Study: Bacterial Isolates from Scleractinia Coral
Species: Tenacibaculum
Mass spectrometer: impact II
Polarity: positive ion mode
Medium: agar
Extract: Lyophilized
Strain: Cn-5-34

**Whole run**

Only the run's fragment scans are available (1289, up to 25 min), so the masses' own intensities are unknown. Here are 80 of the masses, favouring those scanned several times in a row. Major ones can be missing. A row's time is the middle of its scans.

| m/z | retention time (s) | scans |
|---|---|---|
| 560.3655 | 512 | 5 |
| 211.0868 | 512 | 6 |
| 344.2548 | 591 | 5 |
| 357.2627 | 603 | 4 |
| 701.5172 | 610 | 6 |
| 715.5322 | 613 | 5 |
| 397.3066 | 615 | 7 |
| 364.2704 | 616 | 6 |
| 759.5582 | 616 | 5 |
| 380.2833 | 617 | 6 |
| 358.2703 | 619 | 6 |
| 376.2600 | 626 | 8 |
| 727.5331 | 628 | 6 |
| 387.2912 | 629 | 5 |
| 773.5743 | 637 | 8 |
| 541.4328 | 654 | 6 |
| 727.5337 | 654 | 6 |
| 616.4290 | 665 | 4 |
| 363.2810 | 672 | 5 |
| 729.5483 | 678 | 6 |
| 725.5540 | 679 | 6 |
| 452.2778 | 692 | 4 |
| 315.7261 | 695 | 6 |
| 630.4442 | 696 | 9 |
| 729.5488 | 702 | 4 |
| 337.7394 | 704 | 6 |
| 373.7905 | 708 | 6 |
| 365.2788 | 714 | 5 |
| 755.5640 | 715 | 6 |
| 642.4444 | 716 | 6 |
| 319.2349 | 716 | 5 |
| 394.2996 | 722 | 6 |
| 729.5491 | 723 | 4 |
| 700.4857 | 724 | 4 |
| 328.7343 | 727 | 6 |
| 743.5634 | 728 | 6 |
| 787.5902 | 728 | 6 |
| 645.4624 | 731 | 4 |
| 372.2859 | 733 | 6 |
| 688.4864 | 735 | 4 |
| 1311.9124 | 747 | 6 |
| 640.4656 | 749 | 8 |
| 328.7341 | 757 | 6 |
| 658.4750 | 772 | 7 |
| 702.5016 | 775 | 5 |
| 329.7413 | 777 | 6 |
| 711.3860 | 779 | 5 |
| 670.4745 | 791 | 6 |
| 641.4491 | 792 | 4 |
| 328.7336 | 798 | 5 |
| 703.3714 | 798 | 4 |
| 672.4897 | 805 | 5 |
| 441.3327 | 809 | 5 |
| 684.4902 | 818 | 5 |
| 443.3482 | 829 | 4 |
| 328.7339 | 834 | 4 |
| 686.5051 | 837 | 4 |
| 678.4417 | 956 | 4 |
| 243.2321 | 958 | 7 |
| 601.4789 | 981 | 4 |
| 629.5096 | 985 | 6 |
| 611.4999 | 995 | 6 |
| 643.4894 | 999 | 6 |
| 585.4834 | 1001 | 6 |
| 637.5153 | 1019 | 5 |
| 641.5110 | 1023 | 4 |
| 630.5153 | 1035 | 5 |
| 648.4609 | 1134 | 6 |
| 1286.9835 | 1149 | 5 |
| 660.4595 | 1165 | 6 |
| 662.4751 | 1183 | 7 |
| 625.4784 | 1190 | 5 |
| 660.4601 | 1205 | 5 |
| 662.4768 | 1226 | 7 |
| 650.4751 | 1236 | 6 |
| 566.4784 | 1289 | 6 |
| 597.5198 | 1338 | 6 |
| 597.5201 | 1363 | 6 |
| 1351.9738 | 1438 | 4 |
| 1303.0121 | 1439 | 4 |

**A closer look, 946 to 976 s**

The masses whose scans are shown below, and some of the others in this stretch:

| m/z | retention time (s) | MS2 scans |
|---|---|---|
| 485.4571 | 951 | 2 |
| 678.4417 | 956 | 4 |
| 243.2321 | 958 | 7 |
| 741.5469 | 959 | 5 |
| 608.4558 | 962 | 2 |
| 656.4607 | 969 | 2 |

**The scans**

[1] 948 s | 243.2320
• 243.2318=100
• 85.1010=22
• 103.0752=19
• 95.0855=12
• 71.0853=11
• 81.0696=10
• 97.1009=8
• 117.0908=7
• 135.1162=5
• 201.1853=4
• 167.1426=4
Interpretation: Assigned ions: 103.0752 C5H11O2+, 85.1010 C6H13+. Ion formula C15H31O2+; adduct and structure open.

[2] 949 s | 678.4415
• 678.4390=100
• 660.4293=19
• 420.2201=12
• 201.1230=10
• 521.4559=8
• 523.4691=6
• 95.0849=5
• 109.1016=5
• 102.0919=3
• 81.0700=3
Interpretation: Neutral losses: H2O to 660.4293. Likely formula C33H61N5O8 ([M+Na]+, ion C33H61N5NaO8+). Another ion of the same compound would help confirm this.

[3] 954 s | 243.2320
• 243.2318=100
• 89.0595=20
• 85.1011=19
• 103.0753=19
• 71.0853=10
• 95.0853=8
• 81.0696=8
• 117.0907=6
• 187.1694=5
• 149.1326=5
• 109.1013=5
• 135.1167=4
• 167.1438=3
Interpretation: Fragment formulas: 117.0907 C6H13O2+, 103.0753 C5H11O2+, 95.0853 C7H11+, 85.1011 C6H13+, 81.0696 C6H9+, 71.0853 C5H11+. Ion formula C15H31O2+; adduct and structure open. Class: Fatty Acyls.

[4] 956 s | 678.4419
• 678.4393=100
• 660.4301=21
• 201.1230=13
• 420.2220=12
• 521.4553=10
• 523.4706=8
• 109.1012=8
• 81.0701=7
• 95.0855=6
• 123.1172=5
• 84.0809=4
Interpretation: Neutral losses: H2O to 660.4301. Likely formula C33H61N5O8 ([M+Na]+, ion C33H61N5NaO8+). Another ion of the same compound would help confirm this.

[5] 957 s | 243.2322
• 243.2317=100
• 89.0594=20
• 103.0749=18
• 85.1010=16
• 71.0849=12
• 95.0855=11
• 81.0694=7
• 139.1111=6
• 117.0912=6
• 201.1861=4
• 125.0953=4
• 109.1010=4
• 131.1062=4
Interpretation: Neutral losses: C3H6 to 201.1861. Fragments: 103.0749 C5H11O2+, 85.1010 C6H13+. Tentatively the lipid FA 15:0 (C15H30O2, [M+H]+).

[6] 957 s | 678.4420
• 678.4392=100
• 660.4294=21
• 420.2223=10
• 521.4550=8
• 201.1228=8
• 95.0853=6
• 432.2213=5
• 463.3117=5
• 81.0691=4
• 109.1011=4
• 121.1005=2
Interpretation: Neutral losses: H2O to 660.4294. Small ions: 121.1005 C9H13+, 109.1011 C8H13+, 95.0853 C7H11+, 81.0691 C6H9+.

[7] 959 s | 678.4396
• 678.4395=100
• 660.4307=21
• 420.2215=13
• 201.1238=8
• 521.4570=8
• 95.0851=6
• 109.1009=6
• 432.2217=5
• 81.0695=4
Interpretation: Neutral losses: H2O to 660.4307. Small ions: 109.1009 C8H13+, 95.0851 C7H11+, 81.0695 C6H9+. Tentative formulas, best first: C32H65NNaO12+ 0.29.

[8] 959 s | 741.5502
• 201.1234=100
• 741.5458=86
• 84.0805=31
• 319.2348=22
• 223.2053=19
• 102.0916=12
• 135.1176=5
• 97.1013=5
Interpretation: Small ions: 102.0916 C5H12NO+, 84.0805 C5H10N+. Possible markers: 84.0805 (lysine or pipecolate immonium).

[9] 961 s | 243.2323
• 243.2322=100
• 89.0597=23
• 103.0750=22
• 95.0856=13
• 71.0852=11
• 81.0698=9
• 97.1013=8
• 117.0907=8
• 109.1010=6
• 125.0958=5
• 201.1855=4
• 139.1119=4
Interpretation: Neutral losses: C3H6 to 201.1855. Assigned ions: 103.0750 C5H11O2+, 95.0856 C7H11+. [M+H]+ of C15H30O2; probably Pentadecanoic acid, CCCCCCCCCCCCCCC(=O)O or a near isomer.
Ranked candidates for C15H30O2 [M+H]+:
  Pentadecanoic acid, CCCCCCCCCCCCCCC(=O)O (0.38)
  Methyl tetradecanoate, CCCCCCCCCCCCCC(=O)OC (0.07)
  not listed (0.55)

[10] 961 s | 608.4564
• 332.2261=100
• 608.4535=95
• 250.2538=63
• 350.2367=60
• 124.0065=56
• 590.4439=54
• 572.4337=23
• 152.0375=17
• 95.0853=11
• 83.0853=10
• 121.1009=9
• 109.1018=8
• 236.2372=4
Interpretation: Neutral losses: H2O to 590.4439, 2 H2O to 572.4337. Fragment formulas: 350.2367 C17H36NO4S+, 332.2261 C17H34NO3S+, 250.2538 C17H32N+, 124.0065 C2H6NO3S+. [M+H]+ of C32H65NO7S; a weak lead is RIF-1, CC(C)CCCCCCCCCCC(O)C(=O)NC(CS(=O)(=O)O)C(O)CC(O)CCCCCCCCCC(C)C or something close to it.
Ranked candidates for C32H65NO7S [M+H]+:
  RIF-1, CC(C)CCCCCCCCCCC(O)C(=O)NC(CS(=O)(=O)O)C(O)CC(O)CCCCCCCCCC(C)C (0.38)
  not listed (0.62)

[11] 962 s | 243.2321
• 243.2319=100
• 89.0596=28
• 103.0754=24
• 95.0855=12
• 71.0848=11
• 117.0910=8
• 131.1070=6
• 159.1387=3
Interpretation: [M+H]+ of C15H30O2; probably Pentadecanoic acid, CCCCCCCCCCCCCCC(=O)O or a near isomer. Class: Fatty Acyls.
Ranked candidates for C15H30O2 [M+H]+:
  Pentadecanoic acid, CCCCCCCCCCCCCCC(=O)O (0.38)
  Methyl tetradecanoate, CCCCCCCCCCCCCC(=O)OC (0.07)
  not listed (0.55)

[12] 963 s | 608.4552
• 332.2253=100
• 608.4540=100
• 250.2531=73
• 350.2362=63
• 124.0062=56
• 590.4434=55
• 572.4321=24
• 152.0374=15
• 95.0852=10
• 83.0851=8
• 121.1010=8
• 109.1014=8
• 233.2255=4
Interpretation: Neutral losses: H2O to 590.4434, 2 H2O to 572.4321. Fragments: 350.2362 C17H36NO4S+, 332.2253 C17H34NO3S+, 250.2531 C17H32N+, 124.0062 C2H6NO3S+. [M+H]+ of C32H65NO7S; a weak lead is RIF-1, CC(C)CCCCCCCCCCC(O)C(=O)NC(CS(=O)(=O)O)C(O)CC(O)CCCCCCCCCC(C)C or something close to it.
Ranked candidates for C32H65NO7S [M+H]+:
  RIF-1, CC(C)CCCCCCCCCCC(O)C(=O)NC(CS(=O)(=O)O)C(O)CC(O)CCCCCCCCCC(C)C (0.38)
  not listed (0.62)

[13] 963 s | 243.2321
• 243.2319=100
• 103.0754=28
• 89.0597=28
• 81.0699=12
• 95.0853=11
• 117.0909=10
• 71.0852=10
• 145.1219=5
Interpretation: Fragments: 103.0754 C5H11O2+, 95.0853 C7H11+, 81.0699 C6H9+. [M+H]+ of C15H30O2; probably Pentadecanoic acid, CCCCCCCCCCCCCCC(=O)O or a near isomer. Class: Fatty Acyls.
Ranked candidates for C15H30O2 [M+H]+:
  Pentadecanoic acid, CCCCCCCCCCCCCCC(=O)O (0.38)
  Methyl tetradecanoate, CCCCCCCCCCCCCC(=O)OC (0.07)
  not listed (0.55)

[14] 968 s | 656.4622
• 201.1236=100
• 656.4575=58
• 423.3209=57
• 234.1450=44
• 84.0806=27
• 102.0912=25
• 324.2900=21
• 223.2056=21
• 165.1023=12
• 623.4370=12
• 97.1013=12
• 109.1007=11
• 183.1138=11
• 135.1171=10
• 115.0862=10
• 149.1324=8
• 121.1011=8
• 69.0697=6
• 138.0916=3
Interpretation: Fragment formulas: 423.3209 C24H43N2O4+, 234.1450 C9H20N3O4+, 84.0806 C5H10N+. [M+H]+ of C33H61N5O8; a weak lead is CC(C)CCCCCCCCCC=CC(=O)N(O)CCCCCNC(=O)CCC(=O)N(O)CCCCCNC(=O)CCC(=O)NO or something close to it.
Ranked candidates for C33H61N5O8 [M+H]+:
  CC(C)CCCCCCCCCC=CC(=O)N(O)CCCCCNC(=O)CCC(=O)N(O)CCCCCNC(=O)CCC(=O)NO (0.38)
  not listed (0.62)

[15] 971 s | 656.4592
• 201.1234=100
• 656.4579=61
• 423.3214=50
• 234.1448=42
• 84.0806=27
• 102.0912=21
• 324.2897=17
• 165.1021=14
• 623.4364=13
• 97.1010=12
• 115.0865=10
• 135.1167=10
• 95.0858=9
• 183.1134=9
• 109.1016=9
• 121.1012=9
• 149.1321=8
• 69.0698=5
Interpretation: [M+H]+ of C33H61N5O8; a weak lead is CC(C)CCCCCCCCCC=CC(=O)N(O)CCCCCNC(=O)CCC(=O)N(O)CCCCCNC(=O)CCC(=O)NO or something close to it.
Ranked candidates for C33H61N5O8 [M+H]+:
  CC(C)CCCCCCCCCC=CC(=O)N(O)CCCCCNC(=O)CCC(=O)N(O)CCCCCNC(=O)CCC(=O)NO (0.38)
  not listed (0.62)

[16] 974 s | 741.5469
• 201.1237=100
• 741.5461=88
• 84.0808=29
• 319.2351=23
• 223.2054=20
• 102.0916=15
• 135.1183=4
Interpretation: Small ions: 102.0916 C5H12NO+, 84.0808 C5H10N+. Possible markers: 84.0808 (lysine or pipecolate immonium). Tentative formulas, best first: C37H77N2O12+ 0.17.

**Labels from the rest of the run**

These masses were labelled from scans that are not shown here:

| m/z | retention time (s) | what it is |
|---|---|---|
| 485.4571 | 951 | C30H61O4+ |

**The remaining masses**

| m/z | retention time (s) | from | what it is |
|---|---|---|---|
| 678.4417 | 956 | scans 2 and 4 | probably C33H61N5O8 [M+Na]+ |
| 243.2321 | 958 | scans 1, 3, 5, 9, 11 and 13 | likely Pentadecanoic acid or an isomer, C15H30O2 [M+H]+ |
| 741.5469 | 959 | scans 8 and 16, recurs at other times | unassigned (perhaps background, or a peak's tail) |
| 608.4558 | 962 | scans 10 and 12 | tentatively RIF-1 or an isomer, C32H65NO7S [M+H]+ |
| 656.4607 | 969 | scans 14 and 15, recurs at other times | tentatively CC(C)CCCCCCCCCC=CC(=O)N(O)CCCCCNC(=O)CCC(=O)N(O)CCCCCNC(=O)CCC(=O)NO or an isomer, C33H61N5O8 [M+H]+ (perhaps background, or a peak's tail) |